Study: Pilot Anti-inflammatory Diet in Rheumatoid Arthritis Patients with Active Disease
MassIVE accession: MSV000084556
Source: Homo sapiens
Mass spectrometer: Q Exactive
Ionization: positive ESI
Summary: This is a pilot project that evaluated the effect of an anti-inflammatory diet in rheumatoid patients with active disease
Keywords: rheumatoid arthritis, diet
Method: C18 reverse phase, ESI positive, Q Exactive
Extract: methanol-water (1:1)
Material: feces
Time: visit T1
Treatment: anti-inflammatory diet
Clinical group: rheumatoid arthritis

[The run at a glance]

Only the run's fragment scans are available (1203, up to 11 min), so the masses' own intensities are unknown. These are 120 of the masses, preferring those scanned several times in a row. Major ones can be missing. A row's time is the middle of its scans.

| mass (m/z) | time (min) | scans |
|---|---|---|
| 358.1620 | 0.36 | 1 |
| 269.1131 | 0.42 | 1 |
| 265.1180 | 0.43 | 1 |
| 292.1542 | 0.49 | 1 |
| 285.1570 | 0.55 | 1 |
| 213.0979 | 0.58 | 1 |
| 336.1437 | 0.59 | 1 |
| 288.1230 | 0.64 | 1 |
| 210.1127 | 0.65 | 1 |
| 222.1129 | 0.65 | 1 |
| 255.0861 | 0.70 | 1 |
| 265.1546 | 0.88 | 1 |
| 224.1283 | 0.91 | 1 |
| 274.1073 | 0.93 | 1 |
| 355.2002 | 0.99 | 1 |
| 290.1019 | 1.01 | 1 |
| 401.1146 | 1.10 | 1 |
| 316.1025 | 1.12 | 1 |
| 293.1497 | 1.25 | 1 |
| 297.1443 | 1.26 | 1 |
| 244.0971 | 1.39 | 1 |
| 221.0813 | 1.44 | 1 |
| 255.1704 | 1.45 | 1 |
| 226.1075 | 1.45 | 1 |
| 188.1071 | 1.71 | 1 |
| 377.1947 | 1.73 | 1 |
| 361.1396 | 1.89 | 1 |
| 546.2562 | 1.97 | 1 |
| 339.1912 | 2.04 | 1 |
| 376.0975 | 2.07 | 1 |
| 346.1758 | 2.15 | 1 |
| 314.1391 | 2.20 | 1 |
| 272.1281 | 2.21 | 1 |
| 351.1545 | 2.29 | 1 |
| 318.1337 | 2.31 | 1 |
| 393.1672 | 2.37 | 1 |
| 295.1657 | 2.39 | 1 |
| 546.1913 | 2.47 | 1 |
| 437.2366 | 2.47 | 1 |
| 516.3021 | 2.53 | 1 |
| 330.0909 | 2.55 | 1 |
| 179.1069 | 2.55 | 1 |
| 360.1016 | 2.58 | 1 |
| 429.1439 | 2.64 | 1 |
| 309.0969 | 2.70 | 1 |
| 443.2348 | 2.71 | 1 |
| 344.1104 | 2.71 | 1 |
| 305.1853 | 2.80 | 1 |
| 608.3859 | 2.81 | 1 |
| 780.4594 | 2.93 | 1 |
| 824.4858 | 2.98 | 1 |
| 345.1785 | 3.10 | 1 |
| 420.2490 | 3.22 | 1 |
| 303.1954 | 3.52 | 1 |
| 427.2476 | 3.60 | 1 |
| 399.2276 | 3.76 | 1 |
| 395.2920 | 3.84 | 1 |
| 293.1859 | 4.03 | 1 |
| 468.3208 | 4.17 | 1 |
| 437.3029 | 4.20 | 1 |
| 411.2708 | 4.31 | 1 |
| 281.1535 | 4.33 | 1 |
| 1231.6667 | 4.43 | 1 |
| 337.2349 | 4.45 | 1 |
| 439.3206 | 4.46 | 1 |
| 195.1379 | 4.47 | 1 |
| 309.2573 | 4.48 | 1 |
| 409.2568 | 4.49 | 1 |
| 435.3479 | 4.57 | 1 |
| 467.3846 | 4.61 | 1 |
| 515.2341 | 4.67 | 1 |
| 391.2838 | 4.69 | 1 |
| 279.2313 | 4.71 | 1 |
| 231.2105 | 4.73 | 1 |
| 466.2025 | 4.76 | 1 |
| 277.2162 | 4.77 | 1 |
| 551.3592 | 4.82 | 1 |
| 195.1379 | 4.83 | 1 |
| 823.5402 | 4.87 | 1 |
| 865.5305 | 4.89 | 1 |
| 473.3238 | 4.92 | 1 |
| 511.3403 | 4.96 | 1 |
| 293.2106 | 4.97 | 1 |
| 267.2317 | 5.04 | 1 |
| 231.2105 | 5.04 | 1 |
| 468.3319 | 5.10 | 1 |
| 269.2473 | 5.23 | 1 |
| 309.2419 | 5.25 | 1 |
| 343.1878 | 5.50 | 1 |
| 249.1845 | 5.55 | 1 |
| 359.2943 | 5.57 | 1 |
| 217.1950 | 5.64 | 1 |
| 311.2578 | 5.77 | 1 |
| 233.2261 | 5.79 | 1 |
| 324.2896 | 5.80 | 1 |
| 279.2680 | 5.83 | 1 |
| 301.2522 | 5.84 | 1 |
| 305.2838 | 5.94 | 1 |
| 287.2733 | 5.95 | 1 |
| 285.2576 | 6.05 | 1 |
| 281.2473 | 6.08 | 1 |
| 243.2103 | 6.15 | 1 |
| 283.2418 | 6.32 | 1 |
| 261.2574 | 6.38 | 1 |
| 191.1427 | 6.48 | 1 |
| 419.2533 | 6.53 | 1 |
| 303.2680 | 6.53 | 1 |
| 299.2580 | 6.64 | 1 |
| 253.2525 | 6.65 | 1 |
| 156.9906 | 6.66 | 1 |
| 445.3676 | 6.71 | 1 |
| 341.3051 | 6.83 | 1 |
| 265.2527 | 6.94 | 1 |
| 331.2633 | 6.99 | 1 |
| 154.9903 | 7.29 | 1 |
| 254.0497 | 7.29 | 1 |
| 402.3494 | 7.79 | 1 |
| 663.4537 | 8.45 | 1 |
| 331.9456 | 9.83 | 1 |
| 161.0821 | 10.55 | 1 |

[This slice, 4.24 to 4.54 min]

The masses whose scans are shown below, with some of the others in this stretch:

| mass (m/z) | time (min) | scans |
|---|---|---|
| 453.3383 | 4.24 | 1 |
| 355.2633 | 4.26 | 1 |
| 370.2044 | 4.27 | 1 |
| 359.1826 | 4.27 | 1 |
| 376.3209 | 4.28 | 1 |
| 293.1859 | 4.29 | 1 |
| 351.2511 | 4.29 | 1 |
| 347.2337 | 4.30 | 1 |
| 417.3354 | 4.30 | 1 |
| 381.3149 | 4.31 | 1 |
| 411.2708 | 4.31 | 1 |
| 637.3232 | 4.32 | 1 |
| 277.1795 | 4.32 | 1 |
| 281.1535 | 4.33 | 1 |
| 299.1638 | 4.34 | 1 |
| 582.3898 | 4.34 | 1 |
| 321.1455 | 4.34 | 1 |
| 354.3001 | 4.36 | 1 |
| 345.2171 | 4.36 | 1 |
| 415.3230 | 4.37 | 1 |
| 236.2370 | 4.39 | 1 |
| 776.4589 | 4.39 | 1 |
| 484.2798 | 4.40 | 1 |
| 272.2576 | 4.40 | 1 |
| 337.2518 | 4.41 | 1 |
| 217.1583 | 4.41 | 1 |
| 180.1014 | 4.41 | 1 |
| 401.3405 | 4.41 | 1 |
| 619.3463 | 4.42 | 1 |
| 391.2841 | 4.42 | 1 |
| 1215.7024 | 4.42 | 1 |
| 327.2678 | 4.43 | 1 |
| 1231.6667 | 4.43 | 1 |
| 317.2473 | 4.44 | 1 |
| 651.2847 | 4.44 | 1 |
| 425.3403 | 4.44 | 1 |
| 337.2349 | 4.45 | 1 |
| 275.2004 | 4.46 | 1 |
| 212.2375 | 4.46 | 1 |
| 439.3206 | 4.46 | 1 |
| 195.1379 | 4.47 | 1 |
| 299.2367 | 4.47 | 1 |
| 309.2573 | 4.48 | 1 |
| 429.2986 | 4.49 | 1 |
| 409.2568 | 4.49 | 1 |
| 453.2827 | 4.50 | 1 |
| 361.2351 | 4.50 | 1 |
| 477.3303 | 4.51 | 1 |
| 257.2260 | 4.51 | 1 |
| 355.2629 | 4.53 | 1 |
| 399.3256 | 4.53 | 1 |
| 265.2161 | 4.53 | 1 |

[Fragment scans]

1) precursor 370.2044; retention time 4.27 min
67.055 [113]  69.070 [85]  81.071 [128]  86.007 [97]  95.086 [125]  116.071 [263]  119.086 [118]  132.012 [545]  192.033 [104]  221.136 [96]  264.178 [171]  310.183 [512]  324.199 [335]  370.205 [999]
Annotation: Ion C19H32NO4S+, likely [M+H]+ of C19H31NO4S; structure open. Estimated probability 0.87. Class: Carboxylic acids and derivatives.
Peak assignments:
- 370.205 C19H32NO4S+ (precursor)
- 324.199 C18H30NO2S+ (loss of CH2O2)
- 310.183 C17H28NO2S+ (loss of C2H4O2)
- 264.178 C16H26NS+ (loss of C3H6O4)
- 192.033 C6H10NO4S+ (loss of C13H22)
- 132.012 C4H6NO2S+
- 119.086 C9H11+
- 116.071 C5H10NO2+
- 95.086 C7H11+
- 86.007 C3H4NS+
- 81.071 C6H9+
- 69.070 C5H9+
- 67.055 C5H7+

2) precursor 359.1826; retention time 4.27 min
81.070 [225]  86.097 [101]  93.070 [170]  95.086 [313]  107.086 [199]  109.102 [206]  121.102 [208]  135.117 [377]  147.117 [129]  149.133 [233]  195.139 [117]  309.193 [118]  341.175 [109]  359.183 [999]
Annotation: Low-mass fragments fit 149.133 C11H17+, 147.117 C11H15+, 135.117 C10H15+, 121.102 C9H13+, 109.102 C8H13+, 107.086 C8H11+, 95.086 C7H11+, 93.070 C7H9+, 86.097 C5H12N+, 81.070 C6H9+. Tentative formulas, best first: C16H27N2O7+, score 0.13. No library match.

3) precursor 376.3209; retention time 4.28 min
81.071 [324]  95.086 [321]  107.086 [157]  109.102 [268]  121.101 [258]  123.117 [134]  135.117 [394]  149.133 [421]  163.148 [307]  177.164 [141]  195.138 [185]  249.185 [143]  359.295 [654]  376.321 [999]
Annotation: Composition C24H42NO2+; not identified further. Estimated probability 1.00. Class: Steroids and steroid derivatives.
Peak assignments:
- 376.321 C24H42NO2+ (precursor)
- 359.295 C24H39O2+ (loss of NH3)
- 249.185 C16H25O2+ (loss of C8H17N)
- 195.138 C12H19O2+ (loss of C12H23N)
- 177.164 C13H21+ (loss of C11H21NO2)
- 163.148 C12H19+
- 149.133 C11H17+
- 135.117 C10H15+
- 123.117 C9H15+
- 121.101 C9H13+
- 109.102 C8H13+
- 107.086 C8H11+
- 95.086 C7H11+
- 81.071 C6H9+

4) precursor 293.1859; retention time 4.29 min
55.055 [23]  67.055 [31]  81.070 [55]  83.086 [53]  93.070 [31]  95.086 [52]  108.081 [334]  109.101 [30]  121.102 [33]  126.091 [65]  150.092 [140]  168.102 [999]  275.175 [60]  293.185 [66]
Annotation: Composition C16H25N2O3+; not identified further. Estimated probability 0.98.
Peak assignments:
- 293.185 C16H25N2O3+ (precursor)
- 275.175 C16H23N2O2+ (loss of H2O)
- 168.102 C9H14NO2+ (loss of C7H11NO)
- 150.092 C9H12NO+ (loss of C7H13NO2)
- 126.091 C7H12NO+ (loss of C9H13NO2)
- 108.081 C7H10N+ (loss of C9H15NO3)
- 95.086 C7H11+ (loss of C9H14N2O3)
- 83.086 C6H11+
- 81.070 C6H9+

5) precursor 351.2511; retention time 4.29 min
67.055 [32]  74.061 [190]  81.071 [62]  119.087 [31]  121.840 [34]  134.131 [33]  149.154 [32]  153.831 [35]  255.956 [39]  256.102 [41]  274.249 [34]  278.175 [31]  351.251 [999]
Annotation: Low-mass fragments fit 81.071 C6H9+, 74.061 C3H8NO+, 67.055 C5H7+. No formula scored well. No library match.

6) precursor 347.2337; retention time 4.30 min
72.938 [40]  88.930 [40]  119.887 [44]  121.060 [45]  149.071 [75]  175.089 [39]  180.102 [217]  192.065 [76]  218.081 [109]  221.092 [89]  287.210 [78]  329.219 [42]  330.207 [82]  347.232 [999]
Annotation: Ion C20H31N2O3+, likely [M+H]+ of C20H30N2O3; structure open. Estimated probability 0.84.
Peak assignments:
- 347.232 C20H31N2O3+ (precursor)
- 330.207 C20H28NO3+ (loss of NH3)
- 221.092 C11H13N2O3+ (loss of C9H18)
- 218.081 C12H12NO3+ (loss of C8H19N)
- 192.065 C10H10NO3+ (loss of C10H21N)
- 180.102 C10H14NO2+ (loss of C10H17NO)
- 149.071 C8H9N2O+ (loss of C12H22O2)
- 121.060 C3H9N2O3+

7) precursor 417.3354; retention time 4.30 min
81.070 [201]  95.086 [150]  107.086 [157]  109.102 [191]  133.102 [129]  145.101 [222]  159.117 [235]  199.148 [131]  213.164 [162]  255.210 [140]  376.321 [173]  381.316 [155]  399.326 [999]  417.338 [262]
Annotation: Composition C27H45O3+; not identified further. Estimated probability 1.00. Class: Steroids and steroid derivatives.
Peak assignments:
- 417.338 C27H45O3+ (precursor)
- 399.326 C27H43O2+ (loss of H2O)
- 381.316 C27H41O+ (loss of 2 H2O)
- 255.210 C19H27+ (loss of C8H18O3)
- 213.164 C16H21+
- 199.148 C15H19+
- 159.117 C12H15+
- 145.101 C11H13+
- 133.102 C10H13+
- 109.102 C8H13+
- 107.086 C8H11+
- 95.086 C7H11+
- 81.070 C6H9+

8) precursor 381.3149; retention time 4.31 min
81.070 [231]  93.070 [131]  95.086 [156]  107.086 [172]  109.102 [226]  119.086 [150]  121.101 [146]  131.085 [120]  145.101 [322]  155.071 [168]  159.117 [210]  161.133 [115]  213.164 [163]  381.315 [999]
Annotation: Composition C27H41O+; not identified further. Estimated probability 0.98. Class: Steroids and steroid derivatives. A better scan would help confirm this.
Peak assignments:
- 381.315 C27H41O+ (precursor)
- 213.164 C16H21+ (loss of C11H20O)
- 161.133 C12H17+
- 159.117 C12H15+
- 145.101 C11H13+
- 131.085 C10H11+
- 121.101 C9H13+
- 119.086 C9H11+
- 109.102 C8H13+
- 107.086 C8H11+
- 95.086 C7H11+
- 93.070 C7H9+
- 81.070 C6H9+

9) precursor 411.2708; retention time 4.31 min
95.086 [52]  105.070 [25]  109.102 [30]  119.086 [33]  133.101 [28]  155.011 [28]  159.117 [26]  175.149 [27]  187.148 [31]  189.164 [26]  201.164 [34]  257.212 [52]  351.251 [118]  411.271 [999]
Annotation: Mass differences fit C2H4O2 to 351.251. Low-mass fragments fit 159.117 C12H15+, 133.101 C10H13+, 119.086 C9H11+, 109.102 C8H13+, 105.070 C8H9+, 95.086 C7H11+. No formula scored well. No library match.

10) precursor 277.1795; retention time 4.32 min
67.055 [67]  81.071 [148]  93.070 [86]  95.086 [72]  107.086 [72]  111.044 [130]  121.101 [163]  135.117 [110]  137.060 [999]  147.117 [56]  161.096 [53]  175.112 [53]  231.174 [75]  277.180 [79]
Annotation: Composition C17H25O3+; not identified further. Estimated probability 1.00.
Peak assignments:
- 277.180 C17H25O3+ (precursor)
- 231.174 C16H23O+ (loss of CH2O2)
- 175.112 C12H15O+ (loss of C5H10O2)
- 161.096 C11H13O+ (loss of C6H12O2)
- 147.117 C11H15+ (loss of C6H10O3)
- 137.060 C8H9O2+ (loss of C9H16O)
- 135.117 C10H15+ (loss of C7H10O3)
- 121.101 C9H13+ (loss of C8H12O3)
- 111.044 C6H7O2+ (loss of C11H18O)
- 107.086 C8H11+ (loss of C9H14O3)
- 95.086 C7H11+ (loss of C10H14O3)
- 93.070 C7H9+ (loss of C10H16O3)
- 81.071 C6H9+ (loss of C11H16O3)
- 67.055 C5H7+

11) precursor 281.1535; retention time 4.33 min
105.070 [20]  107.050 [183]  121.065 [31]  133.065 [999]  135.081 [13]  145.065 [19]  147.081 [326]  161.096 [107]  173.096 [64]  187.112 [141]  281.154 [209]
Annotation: Composition C19H21O2+; not identified further. Estimated probability 1.00.
Peak assignments:
- 281.154 C19H21O2+ (precursor)
- 187.112 C13H15O+ (loss of C6H6O)
- 173.096 C12H13O+ (loss of C7H8O)
- 161.096 C11H13O+ (loss of C8H8O)
- 147.081 C10H11O+ (loss of C9H10O)
- 133.065 C9H9O+ (loss of C10H12O)
- 107.050 C7H7O+ (loss of C12H14O)

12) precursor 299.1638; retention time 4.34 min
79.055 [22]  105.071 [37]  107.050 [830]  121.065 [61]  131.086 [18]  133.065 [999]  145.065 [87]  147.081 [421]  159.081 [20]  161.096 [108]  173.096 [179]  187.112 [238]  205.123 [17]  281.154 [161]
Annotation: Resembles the [M+H-H2O]+ spectrum of Enterodiol (OCC(Cc1cccc(O)c1)C(CO)Cc1cccc(O)c1, m/z 285.1485); the precursor differs by +CH2. Ion formula C19H23O3+. Likely change: one more CH2 (methylated form or homolog).
Peak assignments:
- 281.154 C19H21O2+ (loss of H2O)
- 187.112 C13H15O+ (loss of C6H8O2)
- 173.096 C12H13O+ (loss of C7H10O2)
- 161.096 C11H13O+ (loss of C8H10O2)
- 159.081 C11H11O+ (loss of C8H12O2)
- 147.081 C10H11O+ (loss of C9H12O2)
- 145.065 C10H9O+ (loss of C9H14O2)
- 133.065 C9H9O+ (loss of C10H14O2)
- 131.086 C10H11+ (loss of C9H12O3)
- 121.065 C8H9O+ (loss of C11H14O2)
- 107.050 C7H7O+ (loss of C12H16O2)
- 105.071 C8H9+ (loss of C11H14O3)
- 79.055 C6H7+

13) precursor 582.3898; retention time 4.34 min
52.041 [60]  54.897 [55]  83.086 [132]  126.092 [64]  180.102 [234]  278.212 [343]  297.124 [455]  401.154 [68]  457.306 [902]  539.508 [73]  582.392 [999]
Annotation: Low-mass fragments fit 126.092 C7H12NO+, 83.086 C6H11+. Tentative formulas, best first: C34H52N3O5+, score 0.39. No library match.

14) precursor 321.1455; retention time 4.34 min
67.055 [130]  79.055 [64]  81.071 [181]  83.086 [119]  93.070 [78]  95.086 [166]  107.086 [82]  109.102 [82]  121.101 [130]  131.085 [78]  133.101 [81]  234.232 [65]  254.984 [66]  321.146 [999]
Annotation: Best ion formula, uncertain: C19H22NaO3+. Estimated probability 0.65.
Peak assignments:
- 321.146 C19H22NaO3+ (precursor)
- 133.101 C10H13+ (loss of C9H9NaO3)
- 131.085 C10H11+ (loss of C9H11NaO3)
- 121.101 C9H13+
- 109.102 C8H13+
- 107.086 C8H11+
- 95.086 C7H11+
- 93.070 C7H9+
- 83.086 C6H11+
- 81.071 C6H9+
- 79.055 C6H7+
- 67.055 C5H7+

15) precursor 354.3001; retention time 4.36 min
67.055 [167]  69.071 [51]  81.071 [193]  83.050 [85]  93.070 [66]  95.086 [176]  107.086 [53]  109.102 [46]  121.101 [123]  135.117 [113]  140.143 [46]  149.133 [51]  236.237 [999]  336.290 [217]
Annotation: Ion C21H40NO3+, likely [M+H]+ of C21H39NO3; structure open. Estimated probability 0.90.
Peak assignments:
- 336.290 C21H38NO2+ (loss of H2O)
- 236.237 C16H30N+ (loss of C5H10O3)
- 149.133 C11H17+
- 140.143 C9H18N+
- 135.117 C10H15+
- 121.101 C9H13+
- 109.102 C8H13+
- 107.086 C8H11+
- 95.086 C7H11+
- 93.070 C7H9+
- 83.050 C5H7O+
- 81.071 C6H9+
- 69.071 C5H9+
- 67.055 C5H7+

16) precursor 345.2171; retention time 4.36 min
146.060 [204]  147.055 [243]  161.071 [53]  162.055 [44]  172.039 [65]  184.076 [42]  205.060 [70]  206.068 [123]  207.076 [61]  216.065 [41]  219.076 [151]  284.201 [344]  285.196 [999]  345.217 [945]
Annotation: Ion C20H29N2O3+, likely [M+H]+ of C20H28N2O3; structure open. Estimated probability 0.86.
Peak assignments:
- 345.217 C20H29N2O3+ (precursor)
- 285.196 C18H25N2O+ (loss of C2H4O2)
- 284.201 C19H26NO+ (loss of CH3NO2)
- 219.076 C11H11N2O3+ (loss of C9H18)
- 216.065 C12H10NO3+ (loss of C8H19N)
- 207.076 C10H11N2O3+ (loss of C10H18)
- 206.068 C10H10N2O3+•
- 205.060 C10H9N2O3+ (loss of C10H20)
- 184.076 C12H10NO+ (loss of C8H19NO2)
- 172.039 C10H6NO2+ (loss of C10H23NO)
- 162.055 C9H8NO2+ (loss of C11H21NO)
- 161.071 C9H9N2O+ (loss of C11H20O2)
- 147.055 C8H7N2O+ (loss of C12H22O2)
- 146.060 C9H8NO+ (loss of C11H21NO2)

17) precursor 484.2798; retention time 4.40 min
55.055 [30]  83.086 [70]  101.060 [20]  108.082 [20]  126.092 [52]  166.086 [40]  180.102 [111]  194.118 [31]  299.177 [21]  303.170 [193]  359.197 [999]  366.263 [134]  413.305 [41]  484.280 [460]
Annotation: Low-mass fragments fit 126.092 C7H12NO+, 83.086 C6H11+. Tentative formulas, best first: C23H44NNaO6P+, score 0.15. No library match.

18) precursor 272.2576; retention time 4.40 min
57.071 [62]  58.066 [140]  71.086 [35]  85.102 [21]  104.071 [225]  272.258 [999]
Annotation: [M+H]+ of C16H33NO2; probably 2-(Dodecyldimethylammonio)acetate, CCCCCCCCCCCC[N+](C)(C)CC(=O)[O-] or a near isomer. Estimated probability 0.82. Class: Carboxylic acids and derivatives.
Peak assignments:
- 272.258 C16H34NO2+ (precursor)
- 104.071 C4H10NO2+ (loss of C12H24)
- 85.102 C6H13+ (loss of C10H21NO2)
- 71.086 C5H11+
- 58.066 C3H8N+
- 57.071 C4H9+

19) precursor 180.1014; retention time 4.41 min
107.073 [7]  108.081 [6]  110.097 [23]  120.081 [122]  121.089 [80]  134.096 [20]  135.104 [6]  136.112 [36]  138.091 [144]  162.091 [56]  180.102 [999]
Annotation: Composition C10H14NO2+; not identified further. Estimated probability 0.99.
Peak assignments:
- 180.102 C10H14NO2+ (precursor)
- 162.091 C10H12NO+ (loss of H2O)
- 138.091 C8H12NO+ (loss of C2H2O)
- 136.112 C9H14N+ (loss of CO2)
- 134.096 C9H12N+ (loss of CH2O2)
- 121.089 C8H11N+•
- 120.081 C8H10N+ (loss of C2H4O2)
- 110.097 C7H12N+ (loss of C3H2O2)
- 108.081 C7H10N+ (loss of C3H4O2)

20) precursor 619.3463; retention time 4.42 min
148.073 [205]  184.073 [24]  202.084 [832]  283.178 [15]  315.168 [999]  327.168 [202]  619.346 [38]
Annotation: [M+Na]+ of C33H48N4O6, probably Stercobilinogen, CCC1C(=O)NC(Cc2[nH]c(Cc3[nH]c(CC4NC(=O)C(C)C4CC)c(C)c3CCC(=O)O)c(CCC(=O)O)c2C)C1C. Estimated probability 0.77.
Peak assignments:
- 619.346 C33H48N4NaO6+ (precursor)
- 202.084 C10H13NNaO2+
- 148.073 C7H11NNaO+
Ranked candidates for C33H48N4O6 [M+Na]+:
- Stercobilinogen, CCC1C(=O)NC(Cc2[nH]c(Cc3[nH]c(CC4NC(=O)C(C)C4CC)c(C)c3CCC(=O)O)c(CCC(=O)O)c2C)C1C: 0.77
- none of these: 0.23

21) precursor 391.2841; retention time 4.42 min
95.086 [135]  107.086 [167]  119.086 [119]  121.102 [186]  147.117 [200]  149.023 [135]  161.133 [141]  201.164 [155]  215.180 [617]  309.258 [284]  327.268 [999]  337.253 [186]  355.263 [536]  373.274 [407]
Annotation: [M+H]+, C24H38O4, CC(CCC(=O)O)C1CCC2C3CCC4CC(O)CCC4(C)C3CC(=O)C12C, 12-Ketolithocholic acid [level 2].
Peak assignments:
- 373.274 C24H37O3+ (loss of H2O)
- 355.263 C24H35O2+ (loss of 2 H2O)
- 337.253 C24H33O+ (loss of 3 H2O)
- 327.268 C23H35O+ (loss of CH2O2 + H2O)
- 309.258 C23H33+
- 215.180 C16H23+ (loss of C8H16O4)
- 201.164 C15H21+ (loss of C9H18O4)
- 161.133 C12H17+
- 147.117 C11H15+
- 121.102 C9H13+
- 119.086 C9H11+
- 107.086 C8H11+
- 95.086 C7H11+

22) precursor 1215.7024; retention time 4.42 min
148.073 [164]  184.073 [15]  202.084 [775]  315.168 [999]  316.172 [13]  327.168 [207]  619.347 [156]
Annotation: Comes out with scan 20, and the two masses fit one molecule, C33H48N4O6, as [M+Na]+ there and [2M+Na]+ here. The ion is then C66H96N8NaO12+.
Peak assignments:
- 148.073 C7H11NNaO+

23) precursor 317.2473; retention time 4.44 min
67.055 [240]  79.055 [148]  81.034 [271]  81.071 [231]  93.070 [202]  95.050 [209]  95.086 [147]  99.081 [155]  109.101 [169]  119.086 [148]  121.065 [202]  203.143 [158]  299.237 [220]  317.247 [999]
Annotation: Composition C21H33O2+; not identified further. Estimated probability 0.96.
Peak assignments:
- 317.247 C21H33O2+ (precursor)
- 299.237 C21H31O+ (loss of H2O)
- 203.143 C14H19O+ (loss of C7H14O)
- 121.065 C8H9O+ (loss of C13H24O)
- 119.086 C9H11+ (loss of C12H22O2)
- 109.101 C8H13+
- 99.081 C6H11O+
- 95.086 C7H11+
- 95.050 C6H7O+
- 93.070 C7H9+
- 81.071 C6H9+
- 81.034 C5H5O+
- 79.055 C6H7+
- 67.055 C5H7+

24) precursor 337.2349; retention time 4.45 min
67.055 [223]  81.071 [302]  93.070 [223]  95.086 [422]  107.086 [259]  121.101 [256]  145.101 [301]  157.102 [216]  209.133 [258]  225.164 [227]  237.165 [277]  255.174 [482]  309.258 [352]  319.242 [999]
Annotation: Best ion formula, uncertain: C18H34NaO4+. The call may need more than this one scan. Estimated probability 0.71.
Peak assignments:
- 157.102 C12H13+
- 145.101 C11H13+
- 121.101 C9H13+
- 107.086 C8H11+
- 95.086 C7H11+
- 93.070 C7H9+
- 81.071 C6H9+
- 67.055 C5H7+

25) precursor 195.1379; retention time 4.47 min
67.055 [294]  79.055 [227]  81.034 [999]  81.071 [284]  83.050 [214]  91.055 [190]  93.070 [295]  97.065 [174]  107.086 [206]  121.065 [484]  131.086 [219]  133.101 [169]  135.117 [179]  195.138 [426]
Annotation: Composition C12H19O2+; not identified further. Estimated probability 1.00.
Peak assignments:
- 195.138 C12H19O2+ (precursor)
- 135.117 C10H15+ (loss of C2H4O2)
- 133.101 C10H13+ (loss of C2H6O2)
- 131.086 C10H11+
- 121.065 C8H9O+ (loss of C4H10O)
- 107.086 C8H11+ (loss of C4H8O2)
- 97.065 C6H9O+ (loss of C6H10O)
- 93.070 C7H9+ (loss of C5H10O2)
- 91.055 C7H7+ (loss of C5H12O2)
- 83.050 C5H7O+ (loss of C7H12O)
- 81.071 C6H9+ (loss of C6H10O2)
- 81.034 C5H5O+ (loss of C7H14O)
- 79.055 C6H7+ (loss of C6H12O2)
- 67.055 C5H7+ (loss of C7H12O2)

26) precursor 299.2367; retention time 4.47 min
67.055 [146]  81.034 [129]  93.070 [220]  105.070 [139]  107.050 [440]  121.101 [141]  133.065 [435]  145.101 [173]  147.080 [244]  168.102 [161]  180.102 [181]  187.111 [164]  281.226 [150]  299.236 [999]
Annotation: Composition C21H31O+; not identified further. Estimated probability 0.99.
Peak assignments:
- 299.236 C21H31O+ (precursor)
- 281.226 C21H29+ (loss of H2O)
- 187.111 C13H15O+ (loss of C8H16)
- 147.080 C10H11O+ (loss of C11H20)
- 145.101 C11H13+ (loss of C10H18O)
- 133.065 C9H9O+ (loss of C12H22)
- 121.101 C9H13+ (loss of C12H18O)
- 107.050 C7H7O+ (loss of C14H24)
- 105.070 C8H9+ (loss of C13H22O)
- 93.070 C7H9+
- 81.034 C5H5O+
- 67.055 C5H7+

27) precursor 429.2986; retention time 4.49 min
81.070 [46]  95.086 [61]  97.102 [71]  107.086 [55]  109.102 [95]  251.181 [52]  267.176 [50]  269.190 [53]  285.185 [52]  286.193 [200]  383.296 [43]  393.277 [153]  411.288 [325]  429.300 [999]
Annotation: Composition C27H41O4+; not identified further. Estimated probability 1.00.
Peak assignments:
- 429.300 C27H41O4+ (precursor)
- 383.296 C26H39O2+ (loss of CH2O2)
- 286.193 C19H26O2+•
- 285.185 C19H25O2+ (loss of C8H16O2)
- 269.190 C19H25O+ (loss of C8H16O3)
- 267.176 C19H23O+ (loss of C8H18O3)
- 251.181 C19H23+ (loss of C8H18O4)
- 109.102 C8H13+
- 107.086 C8H11+
- 97.102 C7H13+
- 95.086 C7H11+
- 81.070 C6H9+

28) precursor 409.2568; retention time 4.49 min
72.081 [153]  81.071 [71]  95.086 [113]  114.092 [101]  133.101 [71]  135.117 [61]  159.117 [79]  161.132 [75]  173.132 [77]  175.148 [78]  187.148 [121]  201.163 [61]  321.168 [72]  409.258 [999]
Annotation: Low-mass fragments fit 161.132 C12H17+, 159.117 C12H15+, 135.117 C10H15+, 133.101 C10H13+, 114.092 C6H12NO+, 95.086 C7H11+, 81.071 C6H9+, 72.081 C4H10N+. No formula scored well. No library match.

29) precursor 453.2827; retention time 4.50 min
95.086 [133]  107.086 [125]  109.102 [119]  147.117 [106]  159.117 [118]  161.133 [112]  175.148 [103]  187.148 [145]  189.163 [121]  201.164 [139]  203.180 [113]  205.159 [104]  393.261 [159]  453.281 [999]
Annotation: Low-mass fragments fit 161.133 C12H17+, 159.117 C12H15+, 147.117 C11H15+, 109.102 C8H13+, 107.086 C8H11+, 95.086 C7H11+. No formula scored well. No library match.

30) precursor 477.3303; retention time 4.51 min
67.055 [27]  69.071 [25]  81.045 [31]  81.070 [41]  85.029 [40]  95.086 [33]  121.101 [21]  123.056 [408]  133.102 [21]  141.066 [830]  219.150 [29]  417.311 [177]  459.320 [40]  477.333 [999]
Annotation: Best ion formula, uncertain: C27H45N2O5+. Estimated probability 0.81.
Peak assignments:
- 477.333 C27H45N2O5+ (precursor)
- 417.311 C25H41N2O3+ (loss of C2H4O2)
- 141.066 C6H9N2O2+
- 123.056 C6H7N2O+
- 85.029 C4H5O2+
- 81.070 C6H9+

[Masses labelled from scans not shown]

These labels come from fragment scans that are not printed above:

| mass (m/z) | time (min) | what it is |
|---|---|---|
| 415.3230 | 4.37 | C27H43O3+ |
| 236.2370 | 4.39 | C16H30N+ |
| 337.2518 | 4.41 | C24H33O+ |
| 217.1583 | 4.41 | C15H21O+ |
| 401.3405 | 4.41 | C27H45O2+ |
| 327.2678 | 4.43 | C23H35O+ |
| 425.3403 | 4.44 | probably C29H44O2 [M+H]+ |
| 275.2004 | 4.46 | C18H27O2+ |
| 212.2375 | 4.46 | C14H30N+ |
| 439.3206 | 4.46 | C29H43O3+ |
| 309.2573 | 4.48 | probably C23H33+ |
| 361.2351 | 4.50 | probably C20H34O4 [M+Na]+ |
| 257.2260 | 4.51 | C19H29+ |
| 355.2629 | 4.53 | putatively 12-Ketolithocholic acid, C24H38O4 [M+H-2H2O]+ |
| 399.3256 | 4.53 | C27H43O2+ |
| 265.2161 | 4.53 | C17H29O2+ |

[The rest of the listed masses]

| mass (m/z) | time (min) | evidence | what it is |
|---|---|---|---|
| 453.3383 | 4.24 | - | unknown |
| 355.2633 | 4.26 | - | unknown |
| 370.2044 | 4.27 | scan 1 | probably C19H31NO4S [M+H]+ |
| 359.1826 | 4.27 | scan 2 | unknown |
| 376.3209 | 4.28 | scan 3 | C24H42NO2+ |
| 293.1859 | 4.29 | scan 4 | C16H25N2O3+ |
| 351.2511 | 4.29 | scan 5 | unknown |
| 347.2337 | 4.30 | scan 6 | probably C20H30N2O3 [M+H]+ |
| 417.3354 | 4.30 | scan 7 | C27H45O3+ |
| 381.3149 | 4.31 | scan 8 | probably C27H41O+ |
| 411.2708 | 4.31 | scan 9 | unknown |
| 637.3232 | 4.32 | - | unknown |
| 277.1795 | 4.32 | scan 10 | C17H25O3+ |
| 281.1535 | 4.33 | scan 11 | C19H21O2+ |
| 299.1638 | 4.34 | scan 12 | C19H23O3+ |
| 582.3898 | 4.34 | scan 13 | unknown |
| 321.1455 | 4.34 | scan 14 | tentatively C19H22NaO3+ |
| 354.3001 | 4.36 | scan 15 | probably C21H39NO3 [M+H]+ |
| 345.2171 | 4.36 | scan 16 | probably C20H28N2O3 [M+H]+ |
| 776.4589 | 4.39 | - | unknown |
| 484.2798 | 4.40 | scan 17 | unknown |
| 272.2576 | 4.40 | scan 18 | likely 2-(Dodecyldimethylammonio)acetate or an isomer, C16H33NO2 [M+H]+, usually a lab contaminant |
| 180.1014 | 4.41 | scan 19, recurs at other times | C10H14NO2+ (perhaps background, or a peak's tail) |
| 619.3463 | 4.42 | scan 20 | likely Stercobilinogen, C33H48N4O6 [M+Na]+ |
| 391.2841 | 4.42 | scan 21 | putatively 12-Ketolithocholic acid, C24H38O4 [M+H]+ |
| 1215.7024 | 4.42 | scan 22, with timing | probably [2M+Na]+ of the molecule that gives 619.3463 (likely Stercobilinogen) |
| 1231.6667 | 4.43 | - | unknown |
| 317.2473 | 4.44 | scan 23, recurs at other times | C21H33O2+ (perhaps background, or a peak's tail) |
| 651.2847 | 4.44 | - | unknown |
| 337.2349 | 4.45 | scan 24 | tentatively C18H34NaO4+ |
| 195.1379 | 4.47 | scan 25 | C12H19O2+ |
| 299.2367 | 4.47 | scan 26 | C21H31O+ |
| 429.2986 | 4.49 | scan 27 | C27H41O4+ |
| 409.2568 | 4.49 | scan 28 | unknown |
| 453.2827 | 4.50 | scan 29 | unknown |
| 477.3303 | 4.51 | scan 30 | tentatively C27H45N2O5+ |

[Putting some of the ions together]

- At 4.42 min, 2 masses probably come from one molecule, likely Stercobilinogen (C33H48N4O6): 619.3463 [M+Na]+ and 1215.7024 [2M+Na]+.